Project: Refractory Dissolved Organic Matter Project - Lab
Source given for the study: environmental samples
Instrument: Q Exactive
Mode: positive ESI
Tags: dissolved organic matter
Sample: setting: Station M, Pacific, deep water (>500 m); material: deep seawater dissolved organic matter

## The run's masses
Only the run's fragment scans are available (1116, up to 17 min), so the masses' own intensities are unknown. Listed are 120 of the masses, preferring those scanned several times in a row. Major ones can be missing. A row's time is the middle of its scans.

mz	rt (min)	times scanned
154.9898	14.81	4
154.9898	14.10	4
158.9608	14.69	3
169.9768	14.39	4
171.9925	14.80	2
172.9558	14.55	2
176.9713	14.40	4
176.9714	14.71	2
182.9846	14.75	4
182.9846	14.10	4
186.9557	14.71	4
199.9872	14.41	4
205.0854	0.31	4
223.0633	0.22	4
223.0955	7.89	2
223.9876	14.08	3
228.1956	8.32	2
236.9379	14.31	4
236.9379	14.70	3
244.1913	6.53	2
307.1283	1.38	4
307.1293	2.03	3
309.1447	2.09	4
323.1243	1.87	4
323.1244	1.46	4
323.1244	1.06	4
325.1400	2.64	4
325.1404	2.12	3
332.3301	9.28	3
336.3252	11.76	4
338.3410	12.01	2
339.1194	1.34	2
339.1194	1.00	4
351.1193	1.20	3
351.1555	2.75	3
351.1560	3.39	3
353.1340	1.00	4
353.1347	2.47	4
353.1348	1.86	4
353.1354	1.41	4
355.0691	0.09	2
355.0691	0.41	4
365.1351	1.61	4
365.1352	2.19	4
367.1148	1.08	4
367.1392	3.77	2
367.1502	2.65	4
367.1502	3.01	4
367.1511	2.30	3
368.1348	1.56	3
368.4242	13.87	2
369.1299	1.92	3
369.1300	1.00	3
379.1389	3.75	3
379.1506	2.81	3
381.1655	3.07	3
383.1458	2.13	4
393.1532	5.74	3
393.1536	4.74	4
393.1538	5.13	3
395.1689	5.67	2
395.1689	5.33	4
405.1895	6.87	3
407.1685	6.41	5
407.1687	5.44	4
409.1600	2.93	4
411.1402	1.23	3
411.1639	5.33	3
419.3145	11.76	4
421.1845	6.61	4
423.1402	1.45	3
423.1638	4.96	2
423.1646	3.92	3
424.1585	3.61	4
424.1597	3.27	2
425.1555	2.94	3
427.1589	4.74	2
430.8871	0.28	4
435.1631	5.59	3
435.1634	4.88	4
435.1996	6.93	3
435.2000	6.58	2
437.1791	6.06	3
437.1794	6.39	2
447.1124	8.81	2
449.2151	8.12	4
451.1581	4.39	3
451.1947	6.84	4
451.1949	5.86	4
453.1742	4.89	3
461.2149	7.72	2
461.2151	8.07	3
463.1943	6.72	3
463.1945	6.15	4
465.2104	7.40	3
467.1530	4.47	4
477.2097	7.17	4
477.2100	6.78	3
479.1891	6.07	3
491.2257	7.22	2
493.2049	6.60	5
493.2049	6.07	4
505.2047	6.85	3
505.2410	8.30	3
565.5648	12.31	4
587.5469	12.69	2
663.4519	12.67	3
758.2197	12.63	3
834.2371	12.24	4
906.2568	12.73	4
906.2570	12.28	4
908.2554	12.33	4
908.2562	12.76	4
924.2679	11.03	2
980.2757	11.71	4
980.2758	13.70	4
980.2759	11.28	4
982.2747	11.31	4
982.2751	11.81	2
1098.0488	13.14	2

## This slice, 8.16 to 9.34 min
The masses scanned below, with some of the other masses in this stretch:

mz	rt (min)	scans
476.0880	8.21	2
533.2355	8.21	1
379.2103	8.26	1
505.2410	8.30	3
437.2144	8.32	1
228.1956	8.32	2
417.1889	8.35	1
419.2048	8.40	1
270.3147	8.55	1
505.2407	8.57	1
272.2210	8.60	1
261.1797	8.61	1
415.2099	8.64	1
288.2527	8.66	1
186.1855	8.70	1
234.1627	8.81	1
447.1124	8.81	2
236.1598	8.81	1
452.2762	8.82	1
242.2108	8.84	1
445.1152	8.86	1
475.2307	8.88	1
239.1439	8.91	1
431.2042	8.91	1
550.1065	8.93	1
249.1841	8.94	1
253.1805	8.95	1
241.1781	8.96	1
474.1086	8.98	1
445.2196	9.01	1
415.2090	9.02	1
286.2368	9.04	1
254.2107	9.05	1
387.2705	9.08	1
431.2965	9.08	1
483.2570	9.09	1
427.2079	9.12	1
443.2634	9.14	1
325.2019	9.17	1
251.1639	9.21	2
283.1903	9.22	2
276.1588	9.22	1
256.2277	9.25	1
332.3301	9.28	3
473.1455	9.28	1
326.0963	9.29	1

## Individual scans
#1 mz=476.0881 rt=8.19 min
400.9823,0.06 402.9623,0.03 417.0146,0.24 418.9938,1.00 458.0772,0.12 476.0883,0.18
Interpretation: Neutral losses: H2O to 458.0772, C3H9N to 417.0146. No confident formula. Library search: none.

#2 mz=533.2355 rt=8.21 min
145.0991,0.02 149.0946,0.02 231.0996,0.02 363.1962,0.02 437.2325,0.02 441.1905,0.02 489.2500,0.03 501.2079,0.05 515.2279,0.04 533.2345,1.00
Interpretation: C26H38NaO10+; most likely C26H38O10 as [M+Na]+. No structure assigned. This scan alone may not settle the call. (p = 0.88).
Peak formulas, by exact mass: 149.0946: C10H13O+; 231.0996: C14H15O3+; 363.1962: C15H32NaO8+; 501.2079: C25H34NaO9+; 533.2345: C26H38NaO10+ (precursor)

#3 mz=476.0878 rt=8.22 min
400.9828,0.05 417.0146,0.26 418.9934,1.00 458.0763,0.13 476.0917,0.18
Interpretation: Neutral losses: H2O to 458.0763, C3H9N to 417.0146. No confident formula. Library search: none.

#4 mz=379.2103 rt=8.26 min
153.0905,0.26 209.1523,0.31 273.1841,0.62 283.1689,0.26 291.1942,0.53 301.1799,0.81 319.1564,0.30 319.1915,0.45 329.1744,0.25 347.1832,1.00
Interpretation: C21H31O6+; most likely C21H30O6 as [M+H]+. No structure assigned. (p = 0.71).
Peak formulas, by exact mass: 153.0905: C9H13O2+; 209.1523: C13H21O2+; 273.1841: C18H25O2+; 283.1689: C19H23O2+; 291.1942: C18H27O3+; 329.1744: C20H25O4+; 347.1832: C20H27O5+

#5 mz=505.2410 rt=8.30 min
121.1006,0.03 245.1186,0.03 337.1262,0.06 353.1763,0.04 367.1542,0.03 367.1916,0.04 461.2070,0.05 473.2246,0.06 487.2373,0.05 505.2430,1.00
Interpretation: Tentative composition C27H37O9+. This scan alone may not settle the call.

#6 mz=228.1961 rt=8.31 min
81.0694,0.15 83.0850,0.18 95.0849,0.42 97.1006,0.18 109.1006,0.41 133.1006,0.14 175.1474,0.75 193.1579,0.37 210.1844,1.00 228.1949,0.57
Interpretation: Composition C13H26NO2+; not identified further. (p = 1.00).
Peak formulas, by exact mass: 81.0694: C6H9+; 83.0850: C6H11+; 95.0849: C7H11+; 97.1006: C7H13+; 109.1006: C8H13+; 133.1006: C10H13+; 175.1474: C13H19+; 193.1579: C13H21O+; 210.1844: C13H24NO+; 228.1949: C13H26NO2+ (precursor)

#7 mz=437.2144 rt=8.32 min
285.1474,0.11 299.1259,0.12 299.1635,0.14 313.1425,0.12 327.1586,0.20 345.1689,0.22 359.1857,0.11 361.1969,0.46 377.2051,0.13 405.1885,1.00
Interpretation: Probably not a sample metabolite as such: calcium adduct ion, CaC18H36N3O5Na+. (p = 0.58)

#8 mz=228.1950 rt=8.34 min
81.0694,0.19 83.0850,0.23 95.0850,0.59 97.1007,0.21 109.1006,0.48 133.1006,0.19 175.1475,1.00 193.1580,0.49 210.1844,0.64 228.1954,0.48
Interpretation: Composition C13H26NO2+; not identified further. (p = 1.00). Likely class: Fatty Acyls.
Peak formulas, by exact mass: 81.0694: C6H9+; 83.0850: C6H11+; 95.0850: C7H11+; 97.1007: C7H13+; 109.1006: C8H13+; 133.1006: C10H13+; 175.1475: C13H19+; 193.1580: C13H21O+; 210.1844: C13H24NO+; 228.1954: C13H26NO2+ (precursor)

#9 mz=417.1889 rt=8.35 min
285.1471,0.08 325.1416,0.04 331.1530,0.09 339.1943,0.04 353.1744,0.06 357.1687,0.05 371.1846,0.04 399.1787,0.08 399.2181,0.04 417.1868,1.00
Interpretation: Neutral losses: C5H8O4 to 285.1471. Formula candidates: C23H29O7+ 0.83. The first would be C23H28O7 as [M+H]+. Assuming C23H29O7+: assigned ions: 399.1787 C23H27O6+, 371.1846 C22H27O5+, 357.1687 C21H25O5+, 353.1744 C22H25O4+, 339.1943 C22H27O3+, 331.1530 C19H23O5+, 325.1416 C20H21O4+, 285.1471 C18H21O3+. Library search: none.

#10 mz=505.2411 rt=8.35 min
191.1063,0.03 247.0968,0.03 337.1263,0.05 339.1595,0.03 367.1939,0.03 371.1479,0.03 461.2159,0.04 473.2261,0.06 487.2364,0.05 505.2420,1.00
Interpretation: Tentative composition C27H37O9+. This scan alone may not settle the call. (p = 0.79).
Peak formulas, by exact mass: 191.1063: C12H15O2+; 337.1263: C17H21O7+; 367.1939: C16H31O9+; 371.1479: C21H23O6+; 461.2159: C25H33O8+; 505.2420: C27H37O9+ (precursor)

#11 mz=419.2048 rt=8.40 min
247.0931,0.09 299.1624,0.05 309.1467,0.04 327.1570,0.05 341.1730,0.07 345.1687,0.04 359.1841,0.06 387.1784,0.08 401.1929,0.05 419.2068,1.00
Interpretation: Composition C23H31O7+; not identified further. (p = 0.91).
Ranked candidates for C23H30O7 [M+H]+: Picrasin B acetate, COC1=C(C)C2CC(=O)OC3CC4C(C)CC(OC(C)=O)C(=O)C4(C)C(C1=O)C32C: 0.15; none of these: 0.85
Peak formulas, by exact mass: 299.1624: C19H23O3+; 309.1467: C20H21O3+; 327.1570: C20H23O4+; 341.1730: C21H25O4+; 345.1687: C20H25O5+; 359.1841: C21H27O5+; 387.1784: C22H27O6+; 401.1929: C23H29O6+; 419.2068: C23H31O7+ (precursor)

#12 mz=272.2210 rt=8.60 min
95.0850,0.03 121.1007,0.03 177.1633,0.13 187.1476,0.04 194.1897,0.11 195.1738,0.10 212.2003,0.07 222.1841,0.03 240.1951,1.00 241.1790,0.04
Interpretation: Composition C15H30NO3+; not identified further. (p = 1.00).
Peak formulas, by exact mass: 177.1633: C13H21+; 187.1476: C14H19+; 194.1897: C13H24N+; 195.1738: C13H23O+; 212.2003: C13H26NO+; 240.1951: C14H26NO2+

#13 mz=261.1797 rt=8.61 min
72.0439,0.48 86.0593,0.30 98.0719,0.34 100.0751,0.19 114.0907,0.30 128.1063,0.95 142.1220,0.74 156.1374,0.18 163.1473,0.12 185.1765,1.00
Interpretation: C12H25N2O4+; most likely C12H24N2O4 as [M+H]+. No structure assigned. (p = 0.85).
Peak formulas, by exact mass: 72.0439: C3H6NO+; 86.0593: C4H8NO+; 100.0751: C5H10NO+; 114.0907: C6H12NO+; 128.1063: C7H14NO+; 142.1220: C8H16NO+; 156.1374: C9H18NO+

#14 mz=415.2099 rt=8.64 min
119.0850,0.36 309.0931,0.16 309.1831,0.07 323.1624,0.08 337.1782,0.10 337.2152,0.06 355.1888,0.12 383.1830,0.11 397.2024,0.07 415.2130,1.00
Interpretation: Neutral losses: CH4O to 383.1830, C2H4O2 to 355.1888. Fragments with one fitting formula: 119.0850 C9H11+. No confident formula. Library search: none.

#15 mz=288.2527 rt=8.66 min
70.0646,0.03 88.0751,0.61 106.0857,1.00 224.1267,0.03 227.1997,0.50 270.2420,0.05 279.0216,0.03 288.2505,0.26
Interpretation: Putatively Lauryl diethanolamide (C16H33NO3, [M+H]+): C(CO)N(CCO)C(=O)CCCCCCCCCCC The spectrum does not place double bonds or branches.
Peak formulas, by exact mass: 70.0646: C4H8N+; 88.0751: C4H10NO+; 106.0857: C4H12NO2+; 227.1997: C14H27O2+; 270.2420: C16H32NO2+; 288.2505: C16H34NO3+ (precursor)

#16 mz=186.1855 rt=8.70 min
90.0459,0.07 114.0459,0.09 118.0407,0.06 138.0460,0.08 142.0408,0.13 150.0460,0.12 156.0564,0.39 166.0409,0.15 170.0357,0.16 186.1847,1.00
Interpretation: No confident formula. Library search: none.

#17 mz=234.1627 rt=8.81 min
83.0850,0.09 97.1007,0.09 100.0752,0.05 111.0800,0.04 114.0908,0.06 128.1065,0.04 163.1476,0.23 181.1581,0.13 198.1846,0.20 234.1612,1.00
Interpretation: Tentative composition C12H25ClNO+. (p = 0.79).
Peak formulas, by exact mass: 83.0850: C6H11+; 97.1007: C7H13+; 100.0752: C5H10NO+; 111.0800: C7H11O+; 114.0908: C6H12NO+; 128.1065: C7H14NO+; 198.1846: C12H24NO+; 234.1612: C12H25ClNO+ (precursor)

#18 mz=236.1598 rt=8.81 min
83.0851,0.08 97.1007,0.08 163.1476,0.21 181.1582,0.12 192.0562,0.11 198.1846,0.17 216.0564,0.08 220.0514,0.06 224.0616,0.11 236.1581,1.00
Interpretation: Fragments with one fitting formula: 163.1476 C12H19+, 97.1007 C7H13+, 83.0851 C6H11+. No confident formula. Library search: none.

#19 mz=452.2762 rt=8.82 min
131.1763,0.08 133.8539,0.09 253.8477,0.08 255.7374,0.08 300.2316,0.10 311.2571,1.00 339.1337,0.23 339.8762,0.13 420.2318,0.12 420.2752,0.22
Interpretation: Fragments are those of a lysophosphatidylethanolamine. Mass fits LPE 16:1, C21H42NO7P, as [M+H]+.
Peak formulas, by exact mass: 300.2316: C20H30NO+; 311.2571: C19H35O3+

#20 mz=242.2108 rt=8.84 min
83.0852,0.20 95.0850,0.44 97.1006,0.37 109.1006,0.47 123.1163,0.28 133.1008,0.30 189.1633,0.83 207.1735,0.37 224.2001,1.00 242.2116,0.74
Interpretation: Composition C14H28NO2+; not identified further. (p = 1.00).
Peak formulas, by exact mass: 83.0852: C6H11+; 95.0850: C7H11+; 97.1006: C7H13+; 109.1006: C8H13+; 123.1163: C9H15+; 133.1008: C10H13+; 189.1633: C14H21+; 207.1735: C14H23O+; 224.2001: C14H26NO+; 242.2116: C14H28NO2+ (precursor)

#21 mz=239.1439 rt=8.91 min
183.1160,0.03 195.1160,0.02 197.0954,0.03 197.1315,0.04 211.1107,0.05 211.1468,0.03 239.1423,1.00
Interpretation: Tentative composition C17H19O+. (p = 0.85).
Peak formulas, by exact mass: 183.1160: C14H15+; 195.1160: C15H15+; 197.0954: C14H13O+; 197.1315: C15H17+; 211.1107: C15H15O+; 211.1468: C16H19+; 239.1423: C17H19O+ (precursor)

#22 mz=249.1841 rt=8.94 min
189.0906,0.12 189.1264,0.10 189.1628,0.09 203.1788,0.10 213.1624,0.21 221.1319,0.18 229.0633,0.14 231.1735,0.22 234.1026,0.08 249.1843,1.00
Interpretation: Composition C16H25O2+; not identified further. (p = 0.99).
Peak formulas, by exact mass: 189.1264: C13H17O+; 189.1628: C14H21+; 203.1788: C15H23+; 213.1624: C16H21+; 231.1735: C16H23O+; 249.1843: C16H25O2+ (precursor)

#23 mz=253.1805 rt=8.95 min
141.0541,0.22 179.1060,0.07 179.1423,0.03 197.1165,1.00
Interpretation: C15H25O3+; most likely C15H24O3 as [M+H]+. No structure assigned. (p = 0.98).
Peak formulas, by exact mass: 141.0541: C7H9O3+; 179.1060: C11H15O2+; 197.1165: C11H17O3+

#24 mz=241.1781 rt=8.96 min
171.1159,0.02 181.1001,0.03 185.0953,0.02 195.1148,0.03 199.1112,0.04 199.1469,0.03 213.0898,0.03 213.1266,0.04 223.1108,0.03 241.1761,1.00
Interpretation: No confident formula. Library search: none.

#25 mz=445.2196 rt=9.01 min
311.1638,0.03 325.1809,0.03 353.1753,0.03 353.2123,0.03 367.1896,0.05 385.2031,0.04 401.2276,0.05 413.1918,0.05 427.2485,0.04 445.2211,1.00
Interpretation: Tentative composition C25H33O7+. This scan alone may not settle the call.

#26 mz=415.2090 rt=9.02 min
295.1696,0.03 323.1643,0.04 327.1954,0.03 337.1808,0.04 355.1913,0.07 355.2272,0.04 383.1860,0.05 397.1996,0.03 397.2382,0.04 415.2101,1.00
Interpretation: No confident formula. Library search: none.

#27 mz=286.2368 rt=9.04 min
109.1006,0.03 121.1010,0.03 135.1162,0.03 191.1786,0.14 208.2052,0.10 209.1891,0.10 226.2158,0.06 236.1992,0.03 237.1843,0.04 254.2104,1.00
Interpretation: C16H32NO3+; most likely C16H31NO3 as [M+H]+. No structure assigned. (p = 0.97).
Peak formulas, by exact mass: 191.1786: C14H23+; 208.2052: C14H26N+; 209.1891: C14H25O+; 226.2158: C14H28NO+; 237.1843: C15H25O2+; 254.2104: C15H28NO2+

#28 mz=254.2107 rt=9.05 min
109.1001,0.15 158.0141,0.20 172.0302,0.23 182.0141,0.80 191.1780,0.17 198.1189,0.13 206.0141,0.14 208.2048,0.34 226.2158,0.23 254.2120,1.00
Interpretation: Composition C15H28NO2+; not identified further. This scan alone may not settle the call.

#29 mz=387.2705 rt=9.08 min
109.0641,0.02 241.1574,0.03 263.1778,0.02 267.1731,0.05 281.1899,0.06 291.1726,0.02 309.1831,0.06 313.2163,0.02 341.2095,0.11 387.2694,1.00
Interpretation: Tentative composition C19H40NaO6+. Another ion of the same compound would help confirm this.

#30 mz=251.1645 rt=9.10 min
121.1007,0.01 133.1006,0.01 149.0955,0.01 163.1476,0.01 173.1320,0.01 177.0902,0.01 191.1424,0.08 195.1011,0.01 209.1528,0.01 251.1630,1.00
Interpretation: C15H23O3+; most likely C15H22O3 as [M+H]+. No structure assigned. (p = 0.89).
Peak formulas, by exact mass: 121.1007: C9H13+; 133.1006: C10H13+; 149.0955: C10H13O+; 163.1476: C12H19+; 173.1320: C13H17+; 177.0902: C11H13O2+; 191.1424: C13H19O+; 195.1011: C11H15O3+; 209.1528: C13H21O2+; 251.1630: C15H23O3+ (precursor)

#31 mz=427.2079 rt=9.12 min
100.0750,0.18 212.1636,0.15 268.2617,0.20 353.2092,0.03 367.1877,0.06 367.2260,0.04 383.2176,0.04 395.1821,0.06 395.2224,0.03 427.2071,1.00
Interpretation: Neutral losses: CO2 to 383.2176. Fragments with one fitting formula: 100.0750 C5H10NO+. No confident formula. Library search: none.

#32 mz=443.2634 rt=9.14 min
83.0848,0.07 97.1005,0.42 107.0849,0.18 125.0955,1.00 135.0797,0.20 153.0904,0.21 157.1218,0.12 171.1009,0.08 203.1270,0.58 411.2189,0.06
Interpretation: C23H39O8+; most likely C23H38O8 as [M+H]+. No structure assigned. (p = 0.72).
Peak formulas, by exact mass: 83.0848: C6H11+; 97.1005: C7H13+; 107.0849: C8H11+; 125.0955: C8H13O+; 135.0797: C9H11O+; 153.0904: C9H13O2+; 157.1218: C9H17O2+; 171.1009: C9H15O3+; 203.1270: C10H19O4+

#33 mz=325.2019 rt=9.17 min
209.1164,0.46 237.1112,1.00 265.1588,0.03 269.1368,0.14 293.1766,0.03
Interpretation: Tentative composition C18H29O5+. This scan alone may not settle the call. (p = 0.73).
Peak formulas, by exact mass: 209.1164: C12H17O3+; 237.1112: C13H17O4+; 269.1368: C14H21O5+

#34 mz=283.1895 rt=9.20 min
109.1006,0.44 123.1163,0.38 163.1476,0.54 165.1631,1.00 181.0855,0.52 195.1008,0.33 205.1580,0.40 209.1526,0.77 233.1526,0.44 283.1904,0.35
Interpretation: C16H27O4+; most likely C16H26O4 as [M+H]+. No structure assigned. (p = 0.79).
Peak formulas, by exact mass: 109.1006: C8H13+; 123.1163: C9H15+; 163.1476: C12H19+; 165.1631: C12H21+; 181.0855: C10H13O3+; 195.1008: C11H15O3+; 205.1580: C14H21O+; 209.1526: C13H21O2+; 233.1526: C15H21O2+; 283.1904: C16H27O4+ (precursor)

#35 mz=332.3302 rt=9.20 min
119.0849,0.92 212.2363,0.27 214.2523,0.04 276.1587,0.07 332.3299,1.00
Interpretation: [M]+ of C23H42N; probably dodecyl-[(4-ethylphenyl)methyl]-dimethylazanium, CCCCCCCCCCCC[N+](C)(C)Cc1ccc(CC)cc1 or a near isomer. (p = 0.72).
Peak formulas, by exact mass: 119.0849: C9H11+; 212.2363: C14H30N+; 214.2523: C14H32N+; 332.3299: C23H42N+ (precursor)

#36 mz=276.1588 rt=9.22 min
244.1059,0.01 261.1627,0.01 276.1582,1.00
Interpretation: Tentative composition C16H22NO3+. This scan alone may not settle the call.

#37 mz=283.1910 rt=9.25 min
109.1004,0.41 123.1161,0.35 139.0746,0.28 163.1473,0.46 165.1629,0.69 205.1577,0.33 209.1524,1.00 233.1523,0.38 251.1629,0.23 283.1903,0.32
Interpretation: C16H27O4+; most likely C16H26O4 as [M+H]+. No structure assigned. (p = 0.85).
Peak formulas, by exact mass: 109.1004: C8H13+; 123.1161: C9H15+; 139.0746: C8H11O2+; 163.1473: C12H19+; 165.1629: C12H21+; 205.1577: C14H21O+; 209.1524: C13H21O2+; 233.1523: C15H21O2+; 251.1629: C15H23O3+; 283.1903: C16H27O4+ (precursor)

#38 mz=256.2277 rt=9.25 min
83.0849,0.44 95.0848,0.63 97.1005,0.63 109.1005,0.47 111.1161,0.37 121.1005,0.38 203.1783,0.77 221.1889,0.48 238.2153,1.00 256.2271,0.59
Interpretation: Composition C15H30NO2+; not identified further. (p = 0.99).
Peak formulas, by exact mass: 83.0849: C6H11+; 95.0848: C7H11+; 97.1005: C7H13+; 109.1005: C8H13+; 111.1161: C8H15+; 121.1005: C9H13+; 203.1783: C15H23+; 221.1889: C15H25O+; 238.2153: C15H28NO+; 256.2271: C15H30NO2+ (precursor)

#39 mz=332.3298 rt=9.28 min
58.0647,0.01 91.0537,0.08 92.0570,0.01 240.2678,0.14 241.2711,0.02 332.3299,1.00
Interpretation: Benzyl-dimethyl-tetradecylammonium, CCCCCCCCCCCCCC[N+](C)(C)Cc1ccccc1 or a close isomer (C23H42N, [M]+). (p = 0.96).
Peak formulas, by exact mass: 91.0537: C7H7+; 240.2678: C16H34N+; 332.3299: C23H42N+ (precursor)

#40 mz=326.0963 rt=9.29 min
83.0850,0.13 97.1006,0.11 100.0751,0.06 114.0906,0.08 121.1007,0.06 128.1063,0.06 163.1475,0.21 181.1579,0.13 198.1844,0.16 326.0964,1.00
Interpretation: Fragments with one fitting formula: 128.1063 C7H14NO+, 121.1007 C9H13+, 114.0906 C6H12NO+, 100.0751 C5H10NO+, 97.1006 C7H13+, 83.0850 C6H11+. No confident formula. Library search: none.

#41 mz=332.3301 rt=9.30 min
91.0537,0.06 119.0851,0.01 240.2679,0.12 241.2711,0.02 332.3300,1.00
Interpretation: Benzyl-dimethyl-tetradecylammonium, CCCCCCCCCCCCCC[N+](C)(C)Cc1ccccc1 or a close isomer (C23H42N, [M]+). (p = 0.97). Likely class: Benzene and substituted derivatives.
Peak formulas, by exact mass: 91.0537: C7H7+; 119.0851: C9H11+; 240.2679: C16H34N+; 332.3300: C23H42N+ (precursor)

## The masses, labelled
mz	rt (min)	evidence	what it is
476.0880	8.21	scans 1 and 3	unknown
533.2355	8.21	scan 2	probably C26H38O10 [M+Na]+
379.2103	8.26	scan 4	probably C21H30O6 [M+H]+
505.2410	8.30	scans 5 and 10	tentatively C27H37O9+
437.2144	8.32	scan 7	probably a calcium adduct ion
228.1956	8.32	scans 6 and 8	C13H26NO2+
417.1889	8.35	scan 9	unknown
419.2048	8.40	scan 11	C23H31O7+
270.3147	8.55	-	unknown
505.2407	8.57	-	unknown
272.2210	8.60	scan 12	C15H30NO3+
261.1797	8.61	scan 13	probably C12H24N2O4 [M+H]+
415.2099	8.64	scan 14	unknown
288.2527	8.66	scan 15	putatively Lauryl diethanolamide or an isomer, C16H33NO3 [M+H]+, usually a lab contaminant
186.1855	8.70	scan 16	unknown
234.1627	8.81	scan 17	tentatively C12H25ClNO+
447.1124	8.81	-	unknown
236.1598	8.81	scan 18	unknown
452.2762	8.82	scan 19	LPE 16:1, C21H42NO7P [M+H]+
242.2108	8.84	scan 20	C14H28NO2+
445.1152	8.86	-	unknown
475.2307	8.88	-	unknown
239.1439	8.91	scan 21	tentatively C17H19O+
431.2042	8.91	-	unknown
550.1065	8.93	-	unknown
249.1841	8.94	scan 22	C16H25O2+
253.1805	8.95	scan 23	probably C15H24O3 [M+H]+
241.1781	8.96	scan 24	unknown
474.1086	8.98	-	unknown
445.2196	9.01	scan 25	tentatively C25H33O7+
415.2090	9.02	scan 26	unknown
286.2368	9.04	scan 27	probably C16H31NO3 [M+H]+
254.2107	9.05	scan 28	probably C15H28NO2+
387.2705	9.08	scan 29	tentatively C19H40NaO6+
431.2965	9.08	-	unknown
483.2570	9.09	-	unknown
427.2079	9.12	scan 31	unknown
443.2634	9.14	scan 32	probably C23H38O8 [M+H]+
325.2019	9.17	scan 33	tentatively C18H29O5+
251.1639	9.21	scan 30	probably C15H22O3 [M+H]+
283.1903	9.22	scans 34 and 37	probably C16H26O4 [M+H]+
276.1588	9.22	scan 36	tentatively C16H22NO3+
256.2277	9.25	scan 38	C15H30NO2+
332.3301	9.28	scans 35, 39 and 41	likely dodecyl-[(4-ethylphenyl)methyl]-dimethylazanium or an isomer, C23H42N [M]+, usually a lab contaminant
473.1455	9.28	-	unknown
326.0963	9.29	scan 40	unknown